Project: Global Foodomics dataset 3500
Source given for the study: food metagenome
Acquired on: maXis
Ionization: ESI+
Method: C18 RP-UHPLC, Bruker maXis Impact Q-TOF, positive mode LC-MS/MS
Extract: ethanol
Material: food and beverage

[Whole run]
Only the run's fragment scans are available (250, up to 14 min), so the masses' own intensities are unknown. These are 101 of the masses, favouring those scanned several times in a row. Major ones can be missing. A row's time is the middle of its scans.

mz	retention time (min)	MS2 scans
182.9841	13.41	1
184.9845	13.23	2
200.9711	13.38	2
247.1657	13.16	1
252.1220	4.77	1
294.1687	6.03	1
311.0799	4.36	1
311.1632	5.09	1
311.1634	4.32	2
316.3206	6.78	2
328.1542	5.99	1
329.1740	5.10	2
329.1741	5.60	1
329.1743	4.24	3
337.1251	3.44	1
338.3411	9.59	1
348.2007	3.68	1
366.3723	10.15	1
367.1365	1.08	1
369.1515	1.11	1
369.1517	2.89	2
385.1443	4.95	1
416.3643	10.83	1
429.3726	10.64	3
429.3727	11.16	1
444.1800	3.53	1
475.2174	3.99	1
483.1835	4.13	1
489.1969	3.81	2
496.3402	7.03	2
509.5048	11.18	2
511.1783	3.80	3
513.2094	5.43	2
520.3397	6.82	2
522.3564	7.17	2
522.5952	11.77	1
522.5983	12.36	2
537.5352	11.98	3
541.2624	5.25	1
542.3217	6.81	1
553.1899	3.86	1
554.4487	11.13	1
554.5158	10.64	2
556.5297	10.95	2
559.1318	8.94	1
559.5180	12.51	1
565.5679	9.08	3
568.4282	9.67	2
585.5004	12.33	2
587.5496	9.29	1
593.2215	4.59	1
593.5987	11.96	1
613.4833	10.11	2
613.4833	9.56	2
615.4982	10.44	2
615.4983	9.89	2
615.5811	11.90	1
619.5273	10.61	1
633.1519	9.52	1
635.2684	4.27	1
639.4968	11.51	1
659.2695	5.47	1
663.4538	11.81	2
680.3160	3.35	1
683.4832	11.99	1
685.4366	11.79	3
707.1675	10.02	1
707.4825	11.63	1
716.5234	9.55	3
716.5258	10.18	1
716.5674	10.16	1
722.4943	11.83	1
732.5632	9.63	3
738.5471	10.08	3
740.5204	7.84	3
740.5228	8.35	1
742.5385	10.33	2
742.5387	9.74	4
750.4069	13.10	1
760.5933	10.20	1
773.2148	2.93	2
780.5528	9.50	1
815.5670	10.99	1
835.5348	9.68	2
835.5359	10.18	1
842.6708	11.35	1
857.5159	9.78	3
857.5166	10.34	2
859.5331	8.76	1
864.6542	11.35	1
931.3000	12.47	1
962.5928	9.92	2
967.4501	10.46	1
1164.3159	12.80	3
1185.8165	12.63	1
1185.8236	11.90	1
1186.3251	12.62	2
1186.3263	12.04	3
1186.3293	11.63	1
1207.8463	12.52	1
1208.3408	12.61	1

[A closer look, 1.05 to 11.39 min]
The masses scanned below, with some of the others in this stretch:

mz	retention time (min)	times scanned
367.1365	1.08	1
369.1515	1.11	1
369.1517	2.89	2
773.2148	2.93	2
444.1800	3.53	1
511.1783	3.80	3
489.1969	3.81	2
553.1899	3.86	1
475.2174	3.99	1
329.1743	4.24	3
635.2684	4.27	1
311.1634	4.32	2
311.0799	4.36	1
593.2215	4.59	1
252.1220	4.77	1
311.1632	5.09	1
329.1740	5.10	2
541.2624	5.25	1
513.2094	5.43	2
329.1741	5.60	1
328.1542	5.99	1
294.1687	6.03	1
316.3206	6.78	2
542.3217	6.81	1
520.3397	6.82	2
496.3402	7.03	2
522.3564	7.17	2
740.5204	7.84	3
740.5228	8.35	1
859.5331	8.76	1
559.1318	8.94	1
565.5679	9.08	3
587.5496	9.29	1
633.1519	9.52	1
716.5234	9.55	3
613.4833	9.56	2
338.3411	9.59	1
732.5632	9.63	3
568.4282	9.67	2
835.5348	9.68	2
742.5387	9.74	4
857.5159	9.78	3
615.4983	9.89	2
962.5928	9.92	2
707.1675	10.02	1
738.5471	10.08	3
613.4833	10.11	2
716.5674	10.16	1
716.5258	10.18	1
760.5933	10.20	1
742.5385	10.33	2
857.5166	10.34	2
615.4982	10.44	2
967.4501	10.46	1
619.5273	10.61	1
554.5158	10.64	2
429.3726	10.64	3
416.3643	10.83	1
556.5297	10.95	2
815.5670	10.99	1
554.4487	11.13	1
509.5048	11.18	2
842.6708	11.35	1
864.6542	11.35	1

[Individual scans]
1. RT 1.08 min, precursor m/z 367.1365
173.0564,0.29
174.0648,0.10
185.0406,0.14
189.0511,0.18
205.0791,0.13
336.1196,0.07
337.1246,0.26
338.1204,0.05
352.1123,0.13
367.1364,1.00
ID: Likely formula C16H24O8 ([M+Na]+, ion C16H24NaO8+).
Assigned peaks:
m/z 173.0564 C9H10NaO2+
m/z 174.0648 C9H11NaO2+•
m/z 189.0511 C9H10NaO3+
m/z 336.1196 C15H21NaO7+•
m/z 337.1246 C15H22NaO7+ (loss of CH2O)
m/z 352.1123 C15H21NaO8+•
m/z 367.1364 C16H24NaO8+ (precursor)

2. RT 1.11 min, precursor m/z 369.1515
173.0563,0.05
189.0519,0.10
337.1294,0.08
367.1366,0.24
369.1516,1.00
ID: Tentative composition C16H26NaO8+. Another ion of the same compound would help confirm this.

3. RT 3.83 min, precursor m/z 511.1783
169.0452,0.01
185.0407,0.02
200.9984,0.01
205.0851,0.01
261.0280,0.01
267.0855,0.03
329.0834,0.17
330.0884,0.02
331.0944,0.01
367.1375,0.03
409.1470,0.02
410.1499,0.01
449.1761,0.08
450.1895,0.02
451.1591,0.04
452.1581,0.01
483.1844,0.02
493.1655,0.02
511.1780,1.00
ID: Likely formula C22H32O12 ([M+Na]+, ion C22H32NaO12+). Class: Saccharolipids.
Assigned peaks:
m/z 205.0851 C12H13O3+
m/z 267.0855 C13H15O6+
m/z 329.0834 C12H18NaO9+
m/z 449.1761 C21H30NaO9+ (loss of CH2O3)
m/z 483.1844 C21H32NaO11+ (loss of CO)
m/z 493.1655 C22H30NaO11+ (loss of H2O)
m/z 511.1780 C22H32NaO12+ (precursor)

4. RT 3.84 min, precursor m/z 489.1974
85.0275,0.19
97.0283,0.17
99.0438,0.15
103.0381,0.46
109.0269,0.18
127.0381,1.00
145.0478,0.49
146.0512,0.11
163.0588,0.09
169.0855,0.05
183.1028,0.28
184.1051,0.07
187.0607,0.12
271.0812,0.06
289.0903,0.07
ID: Comes out with scan 3, and the two masses fit one molecule, C22H32O12, as [M+Na]+ there and [M+H]+ here. So this ion is probably C22H33O12+.
Assigned peaks:
m/z 85.0275 C4H5O2+
m/z 97.0283 C5H5O2+
m/z 99.0438 C5H7O2+
m/z 103.0381 C4H7O3+
m/z 127.0381 C6H7O3+
m/z 169.0855 C9H13O3+
m/z 187.0607 C8H11O5+
m/z 271.0812 C12H15O7+
m/z 289.0903 C12H17O8+

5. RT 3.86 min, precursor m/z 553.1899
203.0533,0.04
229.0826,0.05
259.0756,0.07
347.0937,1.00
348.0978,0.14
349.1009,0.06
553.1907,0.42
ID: Likely formula C24H34O13 ([M+Na]+, ion C24H34NaO13+).
Assigned peaks:
m/z 229.0826 C12H14NaO3+
m/z 259.0756 C18H11O2+
m/z 347.0937 C12H20NaO10+
m/z 553.1907 C24H34NaO13+ (precursor)

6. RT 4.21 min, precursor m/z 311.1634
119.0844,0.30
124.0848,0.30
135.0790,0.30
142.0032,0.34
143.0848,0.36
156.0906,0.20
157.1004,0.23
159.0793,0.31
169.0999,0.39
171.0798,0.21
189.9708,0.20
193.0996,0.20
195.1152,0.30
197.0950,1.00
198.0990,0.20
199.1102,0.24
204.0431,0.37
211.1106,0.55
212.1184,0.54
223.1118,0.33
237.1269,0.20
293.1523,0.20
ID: Tentative composition C20H23O3+. Another ion of the same compound would help confirm this.

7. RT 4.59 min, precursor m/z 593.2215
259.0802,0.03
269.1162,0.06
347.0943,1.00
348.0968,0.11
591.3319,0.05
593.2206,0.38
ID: Likely formula C27H38O13 ([M+Na]+, ion C27H38NaO13+).
Assigned peaks:
m/z 347.0943 C12H20NaO10+
m/z 593.2206 C27H38NaO13+ (precursor)

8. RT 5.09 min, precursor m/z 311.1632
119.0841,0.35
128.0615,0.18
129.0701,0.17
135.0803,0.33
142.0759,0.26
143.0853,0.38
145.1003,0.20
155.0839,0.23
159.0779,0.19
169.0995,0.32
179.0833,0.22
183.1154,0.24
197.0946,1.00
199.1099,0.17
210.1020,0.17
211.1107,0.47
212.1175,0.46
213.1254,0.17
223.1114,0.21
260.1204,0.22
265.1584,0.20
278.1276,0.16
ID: Neutral losses: CH2O2 to 265.1584. Small ions: 145.1003 C11H13+, 143.0853 C11H11+, 129.0701 C10H9+. No formula scored well. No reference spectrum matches.

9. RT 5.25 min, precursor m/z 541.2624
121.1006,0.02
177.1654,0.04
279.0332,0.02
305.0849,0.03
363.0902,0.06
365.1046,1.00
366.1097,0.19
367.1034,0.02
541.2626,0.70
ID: Likely formula C25H42O11 ([M+Na]+, ion C25H42NaO11+).
Assigned peaks:
m/z 365.1046 C12H22NaO11+
m/z 541.2626 C25H42NaO11+ (precursor)

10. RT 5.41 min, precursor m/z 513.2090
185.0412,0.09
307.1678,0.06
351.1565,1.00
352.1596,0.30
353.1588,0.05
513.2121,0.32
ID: Likely formula C26H34O9 ([M+Na]+, ion C26H34NaO9+).
Assigned peaks:
m/z 185.0412 C6H10NaO5+
m/z 351.1565 C20H24NaO4+
m/z 513.2121 C26H34NaO9+ (precursor)

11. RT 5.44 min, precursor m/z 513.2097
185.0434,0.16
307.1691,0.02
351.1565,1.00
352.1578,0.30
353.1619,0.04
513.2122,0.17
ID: Likely formula C26H34O9 ([M+Na]+, ion C26H34NaO9+).
Assigned peaks:
m/z 185.0434 C8H9O5+
m/z 351.1565 C20H24NaO4+
m/z 513.2122 C26H34NaO9+ (precursor)

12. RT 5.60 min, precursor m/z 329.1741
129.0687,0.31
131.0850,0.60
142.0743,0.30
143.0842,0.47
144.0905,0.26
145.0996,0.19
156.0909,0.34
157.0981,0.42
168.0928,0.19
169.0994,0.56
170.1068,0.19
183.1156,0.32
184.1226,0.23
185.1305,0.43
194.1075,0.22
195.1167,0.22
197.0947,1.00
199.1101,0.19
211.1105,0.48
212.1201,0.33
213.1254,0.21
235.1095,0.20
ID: Tentative composition C20H25O4+. This spectrum alone may not be enough to confirm it.

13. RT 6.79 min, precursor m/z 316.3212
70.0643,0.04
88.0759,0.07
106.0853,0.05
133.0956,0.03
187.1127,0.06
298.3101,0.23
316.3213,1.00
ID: Ion formula C19H42NO2+; adduct and structure open.
Assigned peaks:
m/z 298.3101 C19H40NO+ (loss of H2O)
m/z 316.3213 C19H42NO2+ (precursor)

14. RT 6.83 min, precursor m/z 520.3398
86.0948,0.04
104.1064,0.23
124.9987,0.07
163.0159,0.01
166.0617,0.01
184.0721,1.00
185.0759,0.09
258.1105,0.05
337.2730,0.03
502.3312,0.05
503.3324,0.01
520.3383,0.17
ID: Fragments are those of a lysophosphatidylcholine. Mass fits LPC 18:2, C26H50NO7P, as [M+H]+.
Assigned peaks:
m/z 104.1064 C5H14NO+
m/z 258.1105 C8H21NO6P+
m/z 502.3312 C26H49NO6P+ (loss of H2O)
m/z 520.3383 C26H51NO7P+ (precursor)

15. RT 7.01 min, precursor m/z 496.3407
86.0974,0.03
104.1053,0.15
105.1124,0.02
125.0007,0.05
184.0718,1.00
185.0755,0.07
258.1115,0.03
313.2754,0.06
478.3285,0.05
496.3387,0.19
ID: Ion formula C24H51NO7P+; adduct and structure open. Class: Glycerophospholipids.
Assigned peaks:
m/z 125.0007 C2H6O4P+
m/z 313.2754 C19H37O3+
m/z 478.3285 C24H49NO6P+ (loss of H2O)
m/z 496.3387 C24H51NO7P+ (precursor)

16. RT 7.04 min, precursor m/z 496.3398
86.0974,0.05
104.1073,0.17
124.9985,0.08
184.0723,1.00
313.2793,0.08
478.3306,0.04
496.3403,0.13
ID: Level 3: LPC 16:0 | C24H50NO7P | [M+H]+.
Assigned peaks:
m/z 104.1073 C5H14NO+
m/z 184.0723 C5H15NO4P+
m/z 478.3306 C24H49NO6P+ (loss of H2O)
m/z 496.3403 C24H51NO7P+ (precursor)

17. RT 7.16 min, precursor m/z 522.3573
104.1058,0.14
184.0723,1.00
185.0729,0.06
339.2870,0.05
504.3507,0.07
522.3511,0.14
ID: LPC 18:1, C26H52NO7P, [M+H]+; lysophosphatidylcholine by its class-specific fragments.
Assigned peaks:
m/z 184.0723 C5H15NO4P+
m/z 522.3511 C26H53NO7P+ (precursor)

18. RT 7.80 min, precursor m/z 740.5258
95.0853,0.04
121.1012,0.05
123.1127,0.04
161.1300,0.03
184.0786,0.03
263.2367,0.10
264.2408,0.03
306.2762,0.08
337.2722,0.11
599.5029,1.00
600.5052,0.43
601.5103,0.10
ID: [M+H]+ of PE 36:4, C41H74NO8P (rule-based lipid annotation).
Assigned peaks:
m/z 121.1012 C9H13+
m/z 263.2367 C18H31O+
m/z 337.2722 C21H37O3+
m/z 599.5029 C39H67O4+

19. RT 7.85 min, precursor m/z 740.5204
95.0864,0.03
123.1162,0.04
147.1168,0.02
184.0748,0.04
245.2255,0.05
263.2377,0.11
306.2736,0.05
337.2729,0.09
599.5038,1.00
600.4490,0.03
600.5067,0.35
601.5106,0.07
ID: Level 3: PE 36:4 | C41H74NO8P | [M+H]+.
Assigned peaks:
m/z 245.2255 C18H29+
m/z 263.2377 C18H31O+
m/z 337.2729 C21H37O3+
m/z 599.5038 C39H67O4+

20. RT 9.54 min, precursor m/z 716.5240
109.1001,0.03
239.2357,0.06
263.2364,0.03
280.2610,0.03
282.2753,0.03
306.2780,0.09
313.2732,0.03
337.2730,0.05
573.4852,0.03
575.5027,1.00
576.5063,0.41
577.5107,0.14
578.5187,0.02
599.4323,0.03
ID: Lipid: PE 34:2 (C39H74NO8P, [M+H]+).
Assigned peaks:
m/z 239.2357 C16H31O+
m/z 306.2780 C20H36NO+
m/z 337.2730 C21H37O3+
m/z 575.5027 C37H67O4+

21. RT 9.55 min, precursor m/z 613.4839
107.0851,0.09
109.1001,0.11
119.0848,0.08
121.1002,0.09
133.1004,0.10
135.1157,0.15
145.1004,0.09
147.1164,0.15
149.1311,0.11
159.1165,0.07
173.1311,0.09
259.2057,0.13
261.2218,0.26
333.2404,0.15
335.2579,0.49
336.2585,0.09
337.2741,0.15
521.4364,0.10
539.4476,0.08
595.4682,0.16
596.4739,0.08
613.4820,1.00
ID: Likely formula C39H64O5 ([M+H]+, ion C39H65O5+). Class: Glycerolipids.
Assigned peaks:
m/z 107.0851 C8H11+
m/z 119.0848 C9H11+
m/z 121.1002 C9H13+
m/z 133.1004 C10H13+
m/z 145.1004 C11H13+
m/z 147.1164 C11H15+
m/z 159.1165 C12H15+
m/z 259.2057 C18H27O+
m/z 261.2218 C18H29O+
m/z 333.2404 C21H33O3+
m/z 335.2579 C21H35O3+
m/z 337.2741 C21H37O3+
m/z 521.4364 C36H57O2+ (loss of C3H8O3)
m/z 539.4476 C36H59O3+ (loss of C3H6O2)
m/z 595.4682 C39H63O4+ (loss of H2O)
m/z 613.4820 C39H65O5+ (precursor)

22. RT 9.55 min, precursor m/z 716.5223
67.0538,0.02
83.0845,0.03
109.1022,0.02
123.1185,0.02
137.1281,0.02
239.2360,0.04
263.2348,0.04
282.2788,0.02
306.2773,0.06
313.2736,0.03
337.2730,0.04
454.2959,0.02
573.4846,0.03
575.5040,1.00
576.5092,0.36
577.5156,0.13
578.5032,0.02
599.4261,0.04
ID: phosphatidylethanolamine; PE 34:2; C39H74NO8P; [M+H]+.
Assigned peaks:
m/z 239.2360 C16H31O+
m/z 306.2773 C20H36NO+
m/z 337.2730 C21H37O3+
m/z 575.5040 C37H67O4+
m/z 577.5156 C37H69O4+

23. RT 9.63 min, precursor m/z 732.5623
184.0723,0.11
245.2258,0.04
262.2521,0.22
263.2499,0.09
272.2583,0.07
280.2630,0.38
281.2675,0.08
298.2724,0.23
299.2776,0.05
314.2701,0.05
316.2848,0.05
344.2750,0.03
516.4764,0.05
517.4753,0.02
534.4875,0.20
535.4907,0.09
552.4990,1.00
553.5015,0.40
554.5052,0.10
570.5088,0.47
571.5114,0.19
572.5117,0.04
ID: Likely formula C40H77NO10 ([M+H]+, ion C40H78NO10+). Class: Sphingolipids.
Assigned peaks:
m/z 245.2258 C18H29+
m/z 262.2521 C18H32N+
m/z 272.2583 C16H34NO2+
m/z 280.2630 C18H34NO+
m/z 298.2724 C18H36NO2+
m/z 314.2701 C18H36NO3+
m/z 316.2848 C18H38NO3+
m/z 534.4875 C34H64NO3+
m/z 552.4990 C34H66NO4+
m/z 570.5088 C34H68NO5+

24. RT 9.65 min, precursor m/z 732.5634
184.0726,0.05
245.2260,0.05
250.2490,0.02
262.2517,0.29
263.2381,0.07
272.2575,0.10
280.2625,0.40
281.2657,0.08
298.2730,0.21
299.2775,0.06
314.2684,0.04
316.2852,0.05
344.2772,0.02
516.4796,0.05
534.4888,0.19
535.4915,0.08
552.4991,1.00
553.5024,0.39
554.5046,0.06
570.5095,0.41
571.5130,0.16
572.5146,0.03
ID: Likely formula C40H77NO10 ([M+H]+, ion C40H78NO10+). Class: Sphingolipids.
Assigned peaks:
m/z 245.2260 C18H29+
m/z 262.2517 C18H32N+
m/z 263.2381 C18H31O+
m/z 272.2575 C16H34NO2+
m/z 280.2625 C18H34NO+
m/z 298.2730 C18H36NO2+
m/z 316.2852 C18H38NO3+
m/z 534.4888 C34H64NO3+
m/z 552.4991 C34H66NO4+
m/z 570.5095 C34H68NO5+

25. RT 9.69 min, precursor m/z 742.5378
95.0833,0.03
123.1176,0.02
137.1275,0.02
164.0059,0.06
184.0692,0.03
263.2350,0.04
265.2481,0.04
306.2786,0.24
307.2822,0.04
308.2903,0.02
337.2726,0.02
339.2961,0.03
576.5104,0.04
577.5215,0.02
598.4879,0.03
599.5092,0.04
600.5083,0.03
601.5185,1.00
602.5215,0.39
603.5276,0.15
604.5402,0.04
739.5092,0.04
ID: phosphatidylethanolamine; PE 36:3; C41H76NO8P; [M+H]+.
Assigned peaks:
m/z 306.2786 C20H36NO+
m/z 601.5185 C39H69O4+

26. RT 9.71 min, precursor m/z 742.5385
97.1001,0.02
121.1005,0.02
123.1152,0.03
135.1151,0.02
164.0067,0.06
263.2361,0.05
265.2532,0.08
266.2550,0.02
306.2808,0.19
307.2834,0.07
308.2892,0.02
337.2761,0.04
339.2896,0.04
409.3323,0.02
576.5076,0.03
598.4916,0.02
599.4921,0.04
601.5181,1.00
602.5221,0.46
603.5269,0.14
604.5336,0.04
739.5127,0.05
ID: [M+H]+ of PE 36:3, C41H76NO8P (rule-based lipid annotation).
Assigned peaks:
m/z 263.2361 C18H31O+
m/z 265.2532 C18H33O+
m/z 306.2808 C20H36NO+
m/z 339.2896 C21H39O3+
m/z 601.5181 C39H69O4+

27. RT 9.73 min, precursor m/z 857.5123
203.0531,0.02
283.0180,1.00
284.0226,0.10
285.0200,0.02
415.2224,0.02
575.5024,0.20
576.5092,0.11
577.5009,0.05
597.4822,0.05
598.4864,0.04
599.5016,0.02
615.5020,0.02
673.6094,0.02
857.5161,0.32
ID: Likely formula C43H79O13P ([M+Na]+, ion C43H79NaO13P+). Class: Glycerophospholipids.
Assigned peaks:
m/z 283.0180 C6H13NaO9P+
m/z 857.5161 C43H79NaO13P+ (precursor)

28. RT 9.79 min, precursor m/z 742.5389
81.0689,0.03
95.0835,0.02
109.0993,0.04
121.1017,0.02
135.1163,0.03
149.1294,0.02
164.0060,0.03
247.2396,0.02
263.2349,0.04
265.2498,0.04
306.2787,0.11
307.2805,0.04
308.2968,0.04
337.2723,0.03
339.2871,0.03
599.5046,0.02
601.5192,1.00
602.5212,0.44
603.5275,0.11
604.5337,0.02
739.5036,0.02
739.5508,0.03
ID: Lipid: PE 36:3 (C41H76NO8P, [M+H]+). Sum composition; the individual chains are not resolved.
Assigned peaks:
m/z 306.2787 C20H36NO+
m/z 601.5192 C39H69O4+

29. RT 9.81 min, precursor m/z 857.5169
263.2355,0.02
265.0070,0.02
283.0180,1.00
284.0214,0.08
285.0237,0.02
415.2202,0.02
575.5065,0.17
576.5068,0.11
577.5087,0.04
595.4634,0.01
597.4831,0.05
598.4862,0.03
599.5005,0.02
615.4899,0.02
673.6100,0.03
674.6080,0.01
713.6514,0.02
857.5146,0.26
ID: Likely formula C43H79O13P ([M+Na]+, ion C43H79NaO13P+). Class: Glycerophospholipids.
Assigned peaks:
m/z 283.0180 C6H13NaO9P+
m/z 575.5065 C37H67O4+
m/z 857.5146 C43H79NaO13P+ (precursor)

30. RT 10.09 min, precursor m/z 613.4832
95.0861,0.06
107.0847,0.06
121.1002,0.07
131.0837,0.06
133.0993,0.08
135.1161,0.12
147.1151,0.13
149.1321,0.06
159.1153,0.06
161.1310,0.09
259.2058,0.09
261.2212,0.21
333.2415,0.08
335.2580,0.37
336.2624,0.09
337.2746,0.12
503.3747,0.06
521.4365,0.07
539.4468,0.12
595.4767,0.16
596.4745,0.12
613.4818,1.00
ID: Likely formula C39H64O5 ([M+H]+, ion C39H65O5+). Class: Glycerolipids.
Assigned peaks:
m/z 95.0861 C7H11+
m/z 107.0847 C8H11+
m/z 121.1002 C9H13+
m/z 135.1161 C10H15+
m/z 149.1321 C11H17+
m/z 259.2058 C18H27O+
m/z 261.2212 C18H29O+
m/z 333.2415 C21H33O3+
m/z 335.2580 C21H35O3+
m/z 337.2746 C21H37O3+
m/z 503.3747 C31H51O5+
m/z 521.4365 C36H57O2+ (loss of C3H8O3)
m/z 539.4468 C36H59O3+ (loss of C3H6O2)
m/z 613.4818 C39H65O5+ (precursor)

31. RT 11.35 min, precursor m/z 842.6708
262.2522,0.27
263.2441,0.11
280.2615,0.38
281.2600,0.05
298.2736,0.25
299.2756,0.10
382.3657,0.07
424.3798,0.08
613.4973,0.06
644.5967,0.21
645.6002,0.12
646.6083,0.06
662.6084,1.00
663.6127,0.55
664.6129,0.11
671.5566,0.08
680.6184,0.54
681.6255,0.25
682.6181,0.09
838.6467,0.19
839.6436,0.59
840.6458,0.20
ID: Tentatively the lipid HexCer 42:2;O4 (C48H91NO10, [M+H]+).
Assigned peaks:
m/z 262.2522 C18H32N+
m/z 298.2736 C18H36NO2+
m/z 382.3657 C24H48NO2+
m/z 424.3798 C26H50NO3+
m/z 644.5967 C42H78NO3+
m/z 662.6084 C42H80NO4+
m/z 680.6184 C42H82NO5+

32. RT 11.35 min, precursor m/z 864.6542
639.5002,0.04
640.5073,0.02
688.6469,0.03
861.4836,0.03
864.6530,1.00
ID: Elutes with scan 31, and together they fit one molecule, C48H91NO10, as [M+H]+ there and [M+Na]+ here. Tentatively the lipid HexCer 42:2;O4 (C48H91NO10, [M+Na]+). Another ion of the same compound would help confirm this.
Assigned peaks:
m/z 639.5002 C34H71O10+
m/z 688.6469 C41H86NO6+
m/z 864.6530 C48H91NNaO10+ (precursor)

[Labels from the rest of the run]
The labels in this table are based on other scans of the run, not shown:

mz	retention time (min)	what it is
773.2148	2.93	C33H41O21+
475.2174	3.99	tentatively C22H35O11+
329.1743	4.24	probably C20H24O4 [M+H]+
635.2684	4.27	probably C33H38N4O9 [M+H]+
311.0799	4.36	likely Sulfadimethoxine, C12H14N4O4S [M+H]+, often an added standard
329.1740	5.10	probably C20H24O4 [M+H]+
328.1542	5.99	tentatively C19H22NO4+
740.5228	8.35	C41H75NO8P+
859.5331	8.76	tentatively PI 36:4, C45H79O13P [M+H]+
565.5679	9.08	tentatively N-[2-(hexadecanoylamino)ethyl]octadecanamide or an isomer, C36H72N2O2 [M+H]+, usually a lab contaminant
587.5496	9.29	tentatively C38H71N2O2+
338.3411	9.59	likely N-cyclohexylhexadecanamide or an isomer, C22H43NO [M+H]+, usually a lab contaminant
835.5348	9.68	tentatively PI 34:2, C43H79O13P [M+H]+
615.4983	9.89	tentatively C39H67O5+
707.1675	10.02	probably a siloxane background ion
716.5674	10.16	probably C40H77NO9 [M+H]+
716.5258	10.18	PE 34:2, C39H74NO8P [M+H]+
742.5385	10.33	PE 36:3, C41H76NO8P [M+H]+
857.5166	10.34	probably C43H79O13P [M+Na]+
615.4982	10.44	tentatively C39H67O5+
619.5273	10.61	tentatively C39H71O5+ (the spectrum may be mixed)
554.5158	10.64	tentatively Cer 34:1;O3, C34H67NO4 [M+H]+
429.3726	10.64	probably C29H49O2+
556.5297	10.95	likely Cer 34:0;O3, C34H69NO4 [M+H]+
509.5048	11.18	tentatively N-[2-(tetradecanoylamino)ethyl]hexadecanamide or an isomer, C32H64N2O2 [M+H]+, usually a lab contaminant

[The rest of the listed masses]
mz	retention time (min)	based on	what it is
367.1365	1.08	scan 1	probably C16H24O8 [M+Na]+
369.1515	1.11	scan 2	tentatively C16H26NaO8+
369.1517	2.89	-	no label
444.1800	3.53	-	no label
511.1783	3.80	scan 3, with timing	probably [M+Na]+ of the molecule that gives 489.1969 (C22H32O12)
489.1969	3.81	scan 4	probably C22H32O12 [M+H]+
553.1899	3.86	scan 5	probably C24H34O13 [M+Na]+
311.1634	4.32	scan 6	tentatively C20H23O3+
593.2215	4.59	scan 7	probably C27H38O13 [M+Na]+
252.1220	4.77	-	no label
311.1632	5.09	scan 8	no label
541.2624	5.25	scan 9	probably C25H42O11 [M+Na]+
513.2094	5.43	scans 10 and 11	probably C26H34O9 [M+Na]+
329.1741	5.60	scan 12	tentatively C20H25O4+
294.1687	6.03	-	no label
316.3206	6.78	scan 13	C19H42NO2+
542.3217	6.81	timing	probably [M+Na]+ of the molecule that gives 520.3397 (LPC 18:2)
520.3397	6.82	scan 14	LPC 18:2, C26H50NO7P [M+H]+
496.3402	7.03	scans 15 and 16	LPC 16:0, C24H50NO7P [M+H]+
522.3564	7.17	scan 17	LPC 18:1, C26H52NO7P [M+H]+
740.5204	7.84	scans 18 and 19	PE 36:4, C41H74NO8P [M+H]+
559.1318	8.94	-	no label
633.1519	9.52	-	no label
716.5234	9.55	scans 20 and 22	PE 34:2, C39H74NO8P [M+H]+
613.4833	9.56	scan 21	probably C39H64O5 [M+H]+
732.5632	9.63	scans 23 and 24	probably C40H77NO10 [M+H]+
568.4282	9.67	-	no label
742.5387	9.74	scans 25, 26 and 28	PE 36:3, C41H76NO8P [M+H]+
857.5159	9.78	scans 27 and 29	probably C43H79O13P [M+Na]+
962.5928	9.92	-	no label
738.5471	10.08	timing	probably [M+Na]+ of the molecule that gives 716.5674 (C40H77NO9)
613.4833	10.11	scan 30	probably C39H64O5 [M+H]+
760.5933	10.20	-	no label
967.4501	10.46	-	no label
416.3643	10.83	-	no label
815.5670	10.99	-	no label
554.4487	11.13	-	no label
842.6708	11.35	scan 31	tentatively HexCer 42:2;O4, C48H91NO10 [M+H]+
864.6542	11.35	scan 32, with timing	probably [M+Na]+ of the molecule that gives 842.6708 (tentatively HexCer 42:2;O4)

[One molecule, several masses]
- At 3.81 min, 2 masses probably come from one molecule, C22H32O12: 489.1969 [M+H]+ and 511.1783 [M+Na]+.
- At 6.82 min, 2 masses probably come from one molecule, LPC 18:2 (C26H50NO7P): 520.3397 [M+H]+ and 542.3217 [M+Na]+.
- At 10.16 min, 2 masses probably come from one molecule, C40H77NO9: 716.5674 [M+H]+ and 738.5471 [M+Na]+.
- At 11.35 min, 2 masses probably come from one molecule, tentatively HexCer 42:2;O4 (C48H91NO10): 842.6708 [M+H]+ and 864.6542 [M+Na]+.